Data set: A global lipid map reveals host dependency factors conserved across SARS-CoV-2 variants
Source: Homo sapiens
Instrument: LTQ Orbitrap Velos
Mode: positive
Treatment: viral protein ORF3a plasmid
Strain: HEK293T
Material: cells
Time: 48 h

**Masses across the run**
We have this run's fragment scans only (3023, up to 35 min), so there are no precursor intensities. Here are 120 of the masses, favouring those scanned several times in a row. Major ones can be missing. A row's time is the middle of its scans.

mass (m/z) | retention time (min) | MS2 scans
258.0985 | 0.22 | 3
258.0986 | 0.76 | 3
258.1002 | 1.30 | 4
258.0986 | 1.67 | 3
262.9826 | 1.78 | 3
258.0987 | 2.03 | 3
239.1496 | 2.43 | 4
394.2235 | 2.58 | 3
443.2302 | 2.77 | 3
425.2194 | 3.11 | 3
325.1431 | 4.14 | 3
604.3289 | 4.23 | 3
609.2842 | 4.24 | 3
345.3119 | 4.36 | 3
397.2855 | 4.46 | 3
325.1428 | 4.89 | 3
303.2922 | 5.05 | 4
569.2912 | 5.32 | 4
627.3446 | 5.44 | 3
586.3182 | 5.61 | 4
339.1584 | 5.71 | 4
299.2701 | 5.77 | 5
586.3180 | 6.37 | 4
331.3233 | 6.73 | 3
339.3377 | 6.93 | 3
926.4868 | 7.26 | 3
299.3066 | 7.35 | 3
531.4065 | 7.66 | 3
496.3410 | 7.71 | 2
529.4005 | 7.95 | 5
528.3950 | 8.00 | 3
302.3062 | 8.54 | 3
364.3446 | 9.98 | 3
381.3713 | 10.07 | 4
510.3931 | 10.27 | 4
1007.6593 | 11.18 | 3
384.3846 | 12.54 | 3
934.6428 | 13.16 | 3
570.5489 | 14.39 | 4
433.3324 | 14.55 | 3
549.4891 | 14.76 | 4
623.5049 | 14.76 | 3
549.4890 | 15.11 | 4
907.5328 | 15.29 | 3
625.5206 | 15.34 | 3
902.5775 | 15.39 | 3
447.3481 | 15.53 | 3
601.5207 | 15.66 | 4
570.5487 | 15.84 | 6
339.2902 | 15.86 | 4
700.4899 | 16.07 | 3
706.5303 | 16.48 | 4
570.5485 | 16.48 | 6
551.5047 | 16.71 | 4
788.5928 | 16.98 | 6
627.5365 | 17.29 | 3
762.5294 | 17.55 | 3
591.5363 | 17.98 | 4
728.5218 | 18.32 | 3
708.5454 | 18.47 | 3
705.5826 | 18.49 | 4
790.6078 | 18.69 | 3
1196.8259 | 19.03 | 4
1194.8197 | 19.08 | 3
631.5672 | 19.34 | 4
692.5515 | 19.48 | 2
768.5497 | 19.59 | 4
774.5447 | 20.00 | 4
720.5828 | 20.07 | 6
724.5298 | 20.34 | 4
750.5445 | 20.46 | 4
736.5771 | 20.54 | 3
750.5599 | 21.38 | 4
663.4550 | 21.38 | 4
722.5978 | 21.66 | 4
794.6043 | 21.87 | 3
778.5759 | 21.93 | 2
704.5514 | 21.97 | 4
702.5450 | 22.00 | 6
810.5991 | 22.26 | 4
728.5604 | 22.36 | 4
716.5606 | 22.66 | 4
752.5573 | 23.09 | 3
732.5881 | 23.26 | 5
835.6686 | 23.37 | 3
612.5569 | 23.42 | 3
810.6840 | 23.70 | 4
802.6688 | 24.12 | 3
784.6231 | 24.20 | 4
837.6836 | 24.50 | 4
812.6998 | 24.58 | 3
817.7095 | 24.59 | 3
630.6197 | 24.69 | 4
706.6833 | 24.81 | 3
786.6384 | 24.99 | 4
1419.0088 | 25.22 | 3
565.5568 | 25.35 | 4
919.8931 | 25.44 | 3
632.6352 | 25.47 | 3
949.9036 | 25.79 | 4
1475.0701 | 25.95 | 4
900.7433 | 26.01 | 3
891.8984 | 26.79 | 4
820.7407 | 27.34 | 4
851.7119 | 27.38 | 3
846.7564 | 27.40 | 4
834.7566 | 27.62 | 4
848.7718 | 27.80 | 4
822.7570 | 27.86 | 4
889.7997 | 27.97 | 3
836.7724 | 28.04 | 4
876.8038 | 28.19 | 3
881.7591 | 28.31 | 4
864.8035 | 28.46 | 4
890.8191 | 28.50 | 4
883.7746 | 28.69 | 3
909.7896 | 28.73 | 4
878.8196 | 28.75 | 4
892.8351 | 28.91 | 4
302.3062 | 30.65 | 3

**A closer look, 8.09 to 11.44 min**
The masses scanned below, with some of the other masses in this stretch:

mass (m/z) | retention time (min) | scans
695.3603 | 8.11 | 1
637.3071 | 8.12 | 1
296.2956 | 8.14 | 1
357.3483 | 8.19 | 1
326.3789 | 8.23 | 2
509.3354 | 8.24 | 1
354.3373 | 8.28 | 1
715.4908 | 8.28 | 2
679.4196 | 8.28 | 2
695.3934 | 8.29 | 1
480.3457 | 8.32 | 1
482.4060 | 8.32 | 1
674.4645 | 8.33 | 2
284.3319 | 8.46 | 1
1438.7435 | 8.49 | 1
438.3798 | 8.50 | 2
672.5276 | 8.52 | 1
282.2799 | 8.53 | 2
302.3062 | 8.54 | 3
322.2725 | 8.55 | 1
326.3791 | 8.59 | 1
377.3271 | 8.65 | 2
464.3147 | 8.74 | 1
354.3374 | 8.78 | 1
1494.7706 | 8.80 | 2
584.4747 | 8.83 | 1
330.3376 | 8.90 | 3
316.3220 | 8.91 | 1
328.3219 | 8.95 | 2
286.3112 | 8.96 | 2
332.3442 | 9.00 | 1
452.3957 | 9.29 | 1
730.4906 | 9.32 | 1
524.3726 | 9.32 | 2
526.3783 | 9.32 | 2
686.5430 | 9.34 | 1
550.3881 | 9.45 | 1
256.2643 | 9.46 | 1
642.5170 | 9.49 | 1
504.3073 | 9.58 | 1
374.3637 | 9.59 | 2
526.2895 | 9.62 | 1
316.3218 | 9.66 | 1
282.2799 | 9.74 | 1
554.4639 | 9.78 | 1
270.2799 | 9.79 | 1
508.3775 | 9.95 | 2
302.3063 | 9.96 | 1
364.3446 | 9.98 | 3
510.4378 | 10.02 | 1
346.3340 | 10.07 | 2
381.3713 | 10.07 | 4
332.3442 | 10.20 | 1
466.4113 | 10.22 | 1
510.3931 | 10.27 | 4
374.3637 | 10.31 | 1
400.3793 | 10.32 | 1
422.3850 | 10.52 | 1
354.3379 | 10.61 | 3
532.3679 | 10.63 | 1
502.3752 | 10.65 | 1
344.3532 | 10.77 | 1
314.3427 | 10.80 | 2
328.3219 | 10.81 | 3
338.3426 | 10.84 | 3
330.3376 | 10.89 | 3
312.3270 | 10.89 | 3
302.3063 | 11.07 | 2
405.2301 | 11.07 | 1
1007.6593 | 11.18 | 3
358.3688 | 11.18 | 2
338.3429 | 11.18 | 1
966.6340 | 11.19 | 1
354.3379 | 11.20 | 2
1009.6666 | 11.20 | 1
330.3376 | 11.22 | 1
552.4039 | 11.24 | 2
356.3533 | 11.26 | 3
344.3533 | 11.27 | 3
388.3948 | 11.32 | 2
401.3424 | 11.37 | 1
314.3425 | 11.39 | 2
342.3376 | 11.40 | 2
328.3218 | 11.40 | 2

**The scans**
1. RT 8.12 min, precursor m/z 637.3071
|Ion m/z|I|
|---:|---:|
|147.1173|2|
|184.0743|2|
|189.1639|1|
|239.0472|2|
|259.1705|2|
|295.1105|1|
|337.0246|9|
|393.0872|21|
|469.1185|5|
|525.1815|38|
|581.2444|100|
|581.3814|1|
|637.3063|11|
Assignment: Ranked ion formulas (unconfirmed): C28H46N4NaO11+, score 0.34. Neutral losses: C4H8 to 581.2444.

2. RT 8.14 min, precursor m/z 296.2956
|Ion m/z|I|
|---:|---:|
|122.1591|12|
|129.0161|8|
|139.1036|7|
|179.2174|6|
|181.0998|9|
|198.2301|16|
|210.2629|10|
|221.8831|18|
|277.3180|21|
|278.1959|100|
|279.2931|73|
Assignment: Ion formula probably C19H38NO+. A better scan would help confirm this. Much of the strong signal is not assigned to this ion.

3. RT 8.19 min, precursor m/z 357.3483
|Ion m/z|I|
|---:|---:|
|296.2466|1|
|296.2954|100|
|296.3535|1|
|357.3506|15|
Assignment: [M+H]+ of C21H44N2O2; a weak lead is 3-(hexadecanoylamino)-N,N-dimethylpropan-1-amine oxide, CCCCCCCCCCCCCCCC(=O)NCCC[N+](C)(C)[O-] or something close to it.
Peak formulas, by exact mass:
  357.3506: precursor
  296.2954: C19H38NO+

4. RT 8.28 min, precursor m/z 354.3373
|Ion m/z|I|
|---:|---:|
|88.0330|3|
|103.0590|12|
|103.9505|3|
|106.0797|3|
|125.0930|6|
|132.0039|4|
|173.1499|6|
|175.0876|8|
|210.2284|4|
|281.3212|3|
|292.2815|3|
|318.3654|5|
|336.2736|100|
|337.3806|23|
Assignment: Ion formula probably C22H44NO2+. Much of the strong signal is not assigned to this ion.

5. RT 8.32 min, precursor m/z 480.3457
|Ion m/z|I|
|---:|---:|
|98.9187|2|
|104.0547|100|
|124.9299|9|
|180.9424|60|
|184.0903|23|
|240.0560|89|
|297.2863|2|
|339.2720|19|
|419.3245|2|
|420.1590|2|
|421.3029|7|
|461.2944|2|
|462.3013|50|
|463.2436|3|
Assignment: Ion formula probably C24H51NO6P+. A better scan would help confirm this. Much of the strong signal is not assigned to this ion.

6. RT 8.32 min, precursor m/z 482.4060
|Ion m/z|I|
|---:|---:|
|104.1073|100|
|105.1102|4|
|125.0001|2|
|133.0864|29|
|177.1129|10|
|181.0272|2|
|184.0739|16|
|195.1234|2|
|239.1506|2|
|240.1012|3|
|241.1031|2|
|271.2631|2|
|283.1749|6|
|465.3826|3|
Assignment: Ion formula probably C25H56NO7+.

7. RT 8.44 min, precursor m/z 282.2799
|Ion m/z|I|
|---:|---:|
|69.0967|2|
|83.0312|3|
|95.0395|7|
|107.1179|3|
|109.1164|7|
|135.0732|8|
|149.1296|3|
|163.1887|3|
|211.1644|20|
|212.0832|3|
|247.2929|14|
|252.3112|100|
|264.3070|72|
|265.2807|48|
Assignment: Ion formula probably C18H36NO+. A better scan would help confirm this. Much of the strong signal is not assigned to this ion.

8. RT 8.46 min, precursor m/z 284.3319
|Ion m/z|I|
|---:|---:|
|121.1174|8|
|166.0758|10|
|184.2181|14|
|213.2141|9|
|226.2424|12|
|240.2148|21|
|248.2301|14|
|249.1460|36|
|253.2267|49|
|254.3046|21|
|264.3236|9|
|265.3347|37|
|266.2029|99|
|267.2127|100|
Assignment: Ion formula probably C19H42N+. Much of the strong signal is not assigned to this ion.

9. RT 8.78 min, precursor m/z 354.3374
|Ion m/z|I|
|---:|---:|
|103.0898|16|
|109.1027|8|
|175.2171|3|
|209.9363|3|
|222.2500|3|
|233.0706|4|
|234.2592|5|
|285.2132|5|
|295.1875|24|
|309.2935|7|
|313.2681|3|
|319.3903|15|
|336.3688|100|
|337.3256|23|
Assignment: Ion formula probably C22H44NO2+. Much of the strong signal is not assigned to this ion.

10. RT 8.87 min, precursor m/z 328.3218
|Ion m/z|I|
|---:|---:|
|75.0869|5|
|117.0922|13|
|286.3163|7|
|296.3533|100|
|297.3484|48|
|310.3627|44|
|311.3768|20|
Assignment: The ion is C20H42NO2+. Much of the strong signal is not assigned to this ion.

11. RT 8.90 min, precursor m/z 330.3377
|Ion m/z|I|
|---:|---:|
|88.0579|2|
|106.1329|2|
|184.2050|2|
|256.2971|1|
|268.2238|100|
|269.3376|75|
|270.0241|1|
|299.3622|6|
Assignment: Ion formula probably C20H44NO2+. A better scan would help confirm this. Much of the strong signal is not assigned to this ion.

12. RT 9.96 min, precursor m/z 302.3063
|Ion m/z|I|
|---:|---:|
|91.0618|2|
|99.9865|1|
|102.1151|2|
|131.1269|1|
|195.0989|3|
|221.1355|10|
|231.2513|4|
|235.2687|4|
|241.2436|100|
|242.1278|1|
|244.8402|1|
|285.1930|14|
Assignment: Ion formula probably C18H40NO2+. Much of the strong signal is not assigned to this ion.

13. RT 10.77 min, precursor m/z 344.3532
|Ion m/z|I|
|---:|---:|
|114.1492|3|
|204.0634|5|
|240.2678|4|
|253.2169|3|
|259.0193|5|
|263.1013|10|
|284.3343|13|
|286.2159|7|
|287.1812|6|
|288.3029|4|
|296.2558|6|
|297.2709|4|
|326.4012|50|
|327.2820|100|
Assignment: The ion is C21H46NO2+. A better scan would help confirm this. Much of the strong signal is not assigned to this ion.

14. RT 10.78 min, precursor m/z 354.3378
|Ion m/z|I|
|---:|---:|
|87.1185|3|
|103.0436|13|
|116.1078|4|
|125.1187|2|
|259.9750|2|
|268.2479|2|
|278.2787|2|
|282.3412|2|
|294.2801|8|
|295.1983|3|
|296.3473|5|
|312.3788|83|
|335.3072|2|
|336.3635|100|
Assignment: Ion formula probably C22H44NO2+. A better scan would help confirm this. Much of the strong signal is not assigned to this ion.

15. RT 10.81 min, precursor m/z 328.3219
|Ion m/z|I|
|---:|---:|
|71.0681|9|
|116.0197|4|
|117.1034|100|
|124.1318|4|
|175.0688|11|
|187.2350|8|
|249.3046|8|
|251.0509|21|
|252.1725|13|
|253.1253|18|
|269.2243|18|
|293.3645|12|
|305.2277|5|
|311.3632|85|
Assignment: The ion is C20H42NO2+. Much of the strong signal is not assigned to this ion.

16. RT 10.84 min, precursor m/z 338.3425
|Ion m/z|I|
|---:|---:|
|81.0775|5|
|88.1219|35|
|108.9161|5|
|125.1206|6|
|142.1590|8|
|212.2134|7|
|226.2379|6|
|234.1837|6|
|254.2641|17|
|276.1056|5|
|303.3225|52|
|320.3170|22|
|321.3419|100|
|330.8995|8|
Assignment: Ion formula probably C22H44NO+. A better scan would help confirm this. Much of the strong signal is not assigned to this ion.

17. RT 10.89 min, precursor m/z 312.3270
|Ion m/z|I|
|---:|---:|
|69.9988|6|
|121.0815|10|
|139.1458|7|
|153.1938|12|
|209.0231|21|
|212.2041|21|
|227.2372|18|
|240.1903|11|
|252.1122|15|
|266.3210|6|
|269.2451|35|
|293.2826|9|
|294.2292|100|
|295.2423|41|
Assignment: Ion formula probably C20H42NO+. A better scan would help confirm this. Much of the strong signal is not assigned to this ion.

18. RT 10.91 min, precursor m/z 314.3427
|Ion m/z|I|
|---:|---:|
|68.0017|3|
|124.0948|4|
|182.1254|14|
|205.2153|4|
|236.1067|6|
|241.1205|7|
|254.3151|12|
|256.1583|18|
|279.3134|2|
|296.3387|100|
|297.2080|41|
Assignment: Ion formula probably C20H44NO+. A better scan would help confirm this. Much of the strong signal is not assigned to this ion.

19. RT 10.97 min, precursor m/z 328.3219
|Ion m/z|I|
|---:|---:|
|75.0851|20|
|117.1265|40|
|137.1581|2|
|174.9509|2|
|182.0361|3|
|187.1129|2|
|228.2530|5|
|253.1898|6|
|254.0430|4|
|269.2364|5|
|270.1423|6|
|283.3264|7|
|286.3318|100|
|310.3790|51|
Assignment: The ion is C20H42NO2+. Much of the strong signal is not assigned to this ion.

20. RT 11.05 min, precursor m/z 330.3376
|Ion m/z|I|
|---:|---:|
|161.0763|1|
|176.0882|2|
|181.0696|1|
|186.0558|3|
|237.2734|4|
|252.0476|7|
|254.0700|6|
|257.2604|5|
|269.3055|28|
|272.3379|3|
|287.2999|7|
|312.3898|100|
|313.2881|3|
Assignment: Ion formula probably C20H44NO2+. Much of the strong signal is not assigned to this ion.

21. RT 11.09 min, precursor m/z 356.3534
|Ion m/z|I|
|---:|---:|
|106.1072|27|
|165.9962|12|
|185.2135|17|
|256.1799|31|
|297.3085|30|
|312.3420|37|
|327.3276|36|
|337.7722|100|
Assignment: The ion is C22H46NO2+.

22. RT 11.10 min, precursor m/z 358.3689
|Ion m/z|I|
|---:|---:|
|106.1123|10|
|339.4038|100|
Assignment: The ion is C22H48NO2+. A better scan would help confirm this.

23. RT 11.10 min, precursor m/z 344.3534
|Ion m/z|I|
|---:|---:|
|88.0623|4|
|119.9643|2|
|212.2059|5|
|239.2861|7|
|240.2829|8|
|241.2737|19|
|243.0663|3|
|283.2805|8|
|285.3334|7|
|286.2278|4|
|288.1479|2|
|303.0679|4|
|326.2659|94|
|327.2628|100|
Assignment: Ion formula probably C21H46NO2+. A better scan would help confirm this. Much of the strong signal is not assigned to this ion.

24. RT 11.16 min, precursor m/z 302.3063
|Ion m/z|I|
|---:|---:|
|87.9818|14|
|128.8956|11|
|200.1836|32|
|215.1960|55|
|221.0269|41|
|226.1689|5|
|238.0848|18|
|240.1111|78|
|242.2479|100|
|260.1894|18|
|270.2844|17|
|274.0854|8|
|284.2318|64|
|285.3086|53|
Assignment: The ion is C18H40NO2+. Much of the strong signal is not assigned to this ion.

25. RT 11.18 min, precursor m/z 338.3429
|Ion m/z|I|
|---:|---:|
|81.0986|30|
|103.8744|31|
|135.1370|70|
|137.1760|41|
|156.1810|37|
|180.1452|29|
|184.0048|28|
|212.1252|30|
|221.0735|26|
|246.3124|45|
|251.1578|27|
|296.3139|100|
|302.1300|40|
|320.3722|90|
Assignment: Ion formula probably C22H44NO+. A better scan would help confirm this. Much of the strong signal is not assigned to this ion.

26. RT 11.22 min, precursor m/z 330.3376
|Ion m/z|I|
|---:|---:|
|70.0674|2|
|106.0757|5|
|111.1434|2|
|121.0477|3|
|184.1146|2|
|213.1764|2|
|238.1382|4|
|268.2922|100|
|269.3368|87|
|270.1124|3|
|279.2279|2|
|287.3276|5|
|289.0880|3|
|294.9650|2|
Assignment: Ion formula probably C20H44NO2+. Much of the strong signal is not assigned to this ion.

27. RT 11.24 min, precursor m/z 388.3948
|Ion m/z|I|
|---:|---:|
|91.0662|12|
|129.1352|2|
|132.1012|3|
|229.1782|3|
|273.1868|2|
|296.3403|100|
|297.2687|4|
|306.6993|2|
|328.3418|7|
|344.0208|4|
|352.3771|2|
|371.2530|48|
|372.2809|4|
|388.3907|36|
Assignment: The ion is C27H50N+. A better scan would help confirm this. Much of the strong signal is not assigned to this ion.

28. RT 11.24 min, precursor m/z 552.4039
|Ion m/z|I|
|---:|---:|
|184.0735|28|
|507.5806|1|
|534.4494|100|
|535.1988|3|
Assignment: Ion formula probably C28H59NO7P+. Much of the strong signal is not assigned to this ion.

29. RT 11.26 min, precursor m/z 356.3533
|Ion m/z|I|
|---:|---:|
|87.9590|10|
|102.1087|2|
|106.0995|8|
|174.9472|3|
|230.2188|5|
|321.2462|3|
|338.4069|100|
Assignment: The ion is C22H46NO2+. Much of the strong signal is not assigned to this ion.

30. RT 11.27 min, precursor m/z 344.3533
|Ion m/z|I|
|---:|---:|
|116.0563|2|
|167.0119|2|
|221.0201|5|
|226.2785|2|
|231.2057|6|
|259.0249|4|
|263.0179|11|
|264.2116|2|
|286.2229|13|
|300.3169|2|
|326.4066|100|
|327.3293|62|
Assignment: Ion formula probably C21H46NO2+. Much of the strong signal is not assigned to this ion.

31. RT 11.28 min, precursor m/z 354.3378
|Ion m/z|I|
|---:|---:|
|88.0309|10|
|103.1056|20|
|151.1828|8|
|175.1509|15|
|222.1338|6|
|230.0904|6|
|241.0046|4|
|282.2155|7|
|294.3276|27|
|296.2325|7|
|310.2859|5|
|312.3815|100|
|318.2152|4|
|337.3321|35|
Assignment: Ion formula probably C22H44NO2+. A better scan would help confirm this. Much of the strong signal is not assigned to this ion.

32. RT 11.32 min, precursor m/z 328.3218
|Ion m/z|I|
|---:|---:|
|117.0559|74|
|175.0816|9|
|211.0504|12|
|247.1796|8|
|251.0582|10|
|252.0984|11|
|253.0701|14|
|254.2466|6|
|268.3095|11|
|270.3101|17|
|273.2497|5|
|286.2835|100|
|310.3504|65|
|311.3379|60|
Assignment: Ion formula probably C20H42NO2+. Much of the strong signal is not assigned to this ion.

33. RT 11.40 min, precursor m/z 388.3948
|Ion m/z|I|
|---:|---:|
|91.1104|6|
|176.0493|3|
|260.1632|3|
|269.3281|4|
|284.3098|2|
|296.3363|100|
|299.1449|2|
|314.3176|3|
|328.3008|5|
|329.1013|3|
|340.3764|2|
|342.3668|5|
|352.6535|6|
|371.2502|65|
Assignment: The ion is C27H50N+. Much of the strong signal is not assigned to this ion.

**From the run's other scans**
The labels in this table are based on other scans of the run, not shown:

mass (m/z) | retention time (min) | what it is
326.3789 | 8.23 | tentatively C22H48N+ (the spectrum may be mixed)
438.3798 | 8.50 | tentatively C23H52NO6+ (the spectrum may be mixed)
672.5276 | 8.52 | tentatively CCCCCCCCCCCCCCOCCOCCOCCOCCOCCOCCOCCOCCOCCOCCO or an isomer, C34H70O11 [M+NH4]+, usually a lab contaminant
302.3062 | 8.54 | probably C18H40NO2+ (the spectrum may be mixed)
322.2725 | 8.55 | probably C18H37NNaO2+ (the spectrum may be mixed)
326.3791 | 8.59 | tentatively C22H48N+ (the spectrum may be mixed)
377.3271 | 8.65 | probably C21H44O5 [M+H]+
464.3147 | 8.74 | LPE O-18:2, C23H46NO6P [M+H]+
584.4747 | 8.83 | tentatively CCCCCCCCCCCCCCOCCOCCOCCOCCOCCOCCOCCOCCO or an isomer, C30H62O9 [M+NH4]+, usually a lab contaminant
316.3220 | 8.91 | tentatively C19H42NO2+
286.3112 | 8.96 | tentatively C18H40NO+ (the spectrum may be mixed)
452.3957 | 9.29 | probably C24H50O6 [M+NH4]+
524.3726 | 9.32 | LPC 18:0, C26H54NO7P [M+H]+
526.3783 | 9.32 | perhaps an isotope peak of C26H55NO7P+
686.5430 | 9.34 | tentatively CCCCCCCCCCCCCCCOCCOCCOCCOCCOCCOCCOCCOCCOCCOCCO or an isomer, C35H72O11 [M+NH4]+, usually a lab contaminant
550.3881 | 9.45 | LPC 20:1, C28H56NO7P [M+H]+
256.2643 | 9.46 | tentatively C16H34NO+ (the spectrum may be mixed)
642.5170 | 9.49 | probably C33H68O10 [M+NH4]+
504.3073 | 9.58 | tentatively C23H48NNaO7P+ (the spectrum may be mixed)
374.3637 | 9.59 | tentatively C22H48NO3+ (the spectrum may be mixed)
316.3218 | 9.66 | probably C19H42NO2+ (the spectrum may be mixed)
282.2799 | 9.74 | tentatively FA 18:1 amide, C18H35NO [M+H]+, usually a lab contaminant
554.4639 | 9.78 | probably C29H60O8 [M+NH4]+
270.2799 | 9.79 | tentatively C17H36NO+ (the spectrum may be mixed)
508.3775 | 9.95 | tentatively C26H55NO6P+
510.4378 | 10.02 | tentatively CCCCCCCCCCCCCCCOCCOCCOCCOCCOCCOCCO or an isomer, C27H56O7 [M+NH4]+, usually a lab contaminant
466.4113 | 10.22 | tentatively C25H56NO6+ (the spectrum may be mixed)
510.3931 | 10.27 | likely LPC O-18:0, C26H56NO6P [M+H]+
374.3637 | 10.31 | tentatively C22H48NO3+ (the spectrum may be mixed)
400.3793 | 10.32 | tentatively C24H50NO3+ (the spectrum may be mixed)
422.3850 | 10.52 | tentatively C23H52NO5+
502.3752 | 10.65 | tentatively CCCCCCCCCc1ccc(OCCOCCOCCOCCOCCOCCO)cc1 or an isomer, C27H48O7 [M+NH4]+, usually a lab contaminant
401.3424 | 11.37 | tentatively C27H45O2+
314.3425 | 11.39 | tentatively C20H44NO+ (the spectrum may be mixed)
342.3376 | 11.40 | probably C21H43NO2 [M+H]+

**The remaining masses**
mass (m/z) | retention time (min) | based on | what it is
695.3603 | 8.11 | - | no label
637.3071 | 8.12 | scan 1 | no label
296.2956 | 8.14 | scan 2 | tentatively C19H38NO+ (the spectrum may be mixed)
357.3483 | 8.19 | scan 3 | tentatively 3-(hexadecanoylamino)-N,N-dimethylpropan-1-amine oxide or an isomer, C21H44N2O2 [M+H]+, usually a lab contaminant
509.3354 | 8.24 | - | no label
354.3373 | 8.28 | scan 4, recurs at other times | tentatively C22H44NO2+ (the spectrum may be mixed) (perhaps background, or a peak's tail)
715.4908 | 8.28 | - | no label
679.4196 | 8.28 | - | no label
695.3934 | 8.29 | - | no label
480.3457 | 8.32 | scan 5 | tentatively C24H51NO6P+ (the spectrum may be mixed)
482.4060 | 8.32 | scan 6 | tentatively C25H56NO7+
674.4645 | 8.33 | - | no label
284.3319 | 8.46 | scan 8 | tentatively C19H42N+ (the spectrum may be mixed)
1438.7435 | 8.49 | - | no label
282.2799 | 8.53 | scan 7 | tentatively C18H36NO+ (the spectrum may be mixed)
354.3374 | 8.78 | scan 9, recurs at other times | tentatively C22H44NO2+ (the spectrum may be mixed) (perhaps background, or a peak's tail)
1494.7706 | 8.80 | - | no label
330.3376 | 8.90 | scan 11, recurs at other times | tentatively C20H44NO2+ (the spectrum may be mixed) (perhaps background, or a peak's tail)
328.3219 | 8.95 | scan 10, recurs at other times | probably C20H42NO2+ (the spectrum may be mixed) (perhaps background, or a peak's tail)
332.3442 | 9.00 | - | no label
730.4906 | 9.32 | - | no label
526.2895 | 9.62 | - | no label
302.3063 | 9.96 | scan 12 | tentatively C18H40NO2+ (the spectrum may be mixed)
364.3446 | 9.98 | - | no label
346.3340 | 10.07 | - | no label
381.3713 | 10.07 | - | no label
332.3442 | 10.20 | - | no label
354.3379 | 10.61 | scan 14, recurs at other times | tentatively C22H44NO2+ (the spectrum may be mixed) (perhaps background, or a peak's tail)
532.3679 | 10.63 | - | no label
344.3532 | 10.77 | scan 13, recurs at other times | probably C21H46NO2+ (the spectrum may be mixed) (perhaps background, or a peak's tail)
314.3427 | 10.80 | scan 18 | tentatively C20H44NO+ (the spectrum may be mixed)
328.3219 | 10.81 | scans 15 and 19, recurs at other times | probably C20H42NO2+ (the spectrum may be mixed) (perhaps background, or a peak's tail)
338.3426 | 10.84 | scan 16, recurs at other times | tentatively C22H44NO+ (the spectrum may be mixed) (perhaps background, or a peak's tail)
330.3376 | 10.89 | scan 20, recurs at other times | tentatively C20H44NO2+ (the spectrum may be mixed) (perhaps background, or a peak's tail)
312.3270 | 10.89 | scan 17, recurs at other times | tentatively C20H42NO+ (the spectrum may be mixed) (perhaps background, or a peak's tail)
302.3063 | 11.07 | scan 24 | probably C18H40NO2+ (the spectrum may be mixed)
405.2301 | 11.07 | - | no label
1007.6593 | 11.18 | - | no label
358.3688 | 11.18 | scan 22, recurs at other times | probably C22H48NO2+ (perhaps background, or a peak's tail)
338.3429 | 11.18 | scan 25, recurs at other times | tentatively C22H44NO+ (the spectrum may be mixed) (perhaps background, or a peak's tail)
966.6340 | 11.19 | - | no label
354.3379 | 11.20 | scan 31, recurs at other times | tentatively C22H44NO2+ (the spectrum may be mixed) (perhaps background, or a peak's tail)
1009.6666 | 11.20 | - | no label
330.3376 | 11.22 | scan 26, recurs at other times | tentatively C20H44NO2+ (the spectrum may be mixed) (perhaps background, or a peak's tail)
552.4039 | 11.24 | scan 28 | tentatively C28H59NO7P+ (the spectrum may be mixed)
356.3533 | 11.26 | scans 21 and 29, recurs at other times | probably C22H46NO2+ (perhaps background, or a peak's tail)
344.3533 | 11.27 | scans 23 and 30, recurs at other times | tentatively C21H46NO2+ (the spectrum may be mixed) (perhaps background, or a peak's tail)
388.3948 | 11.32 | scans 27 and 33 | probably C27H50N+ (the spectrum may be mixed)
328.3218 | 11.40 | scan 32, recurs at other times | tentatively C20H42NO2+ (the spectrum may be mixed) (perhaps background, or a peak's tail)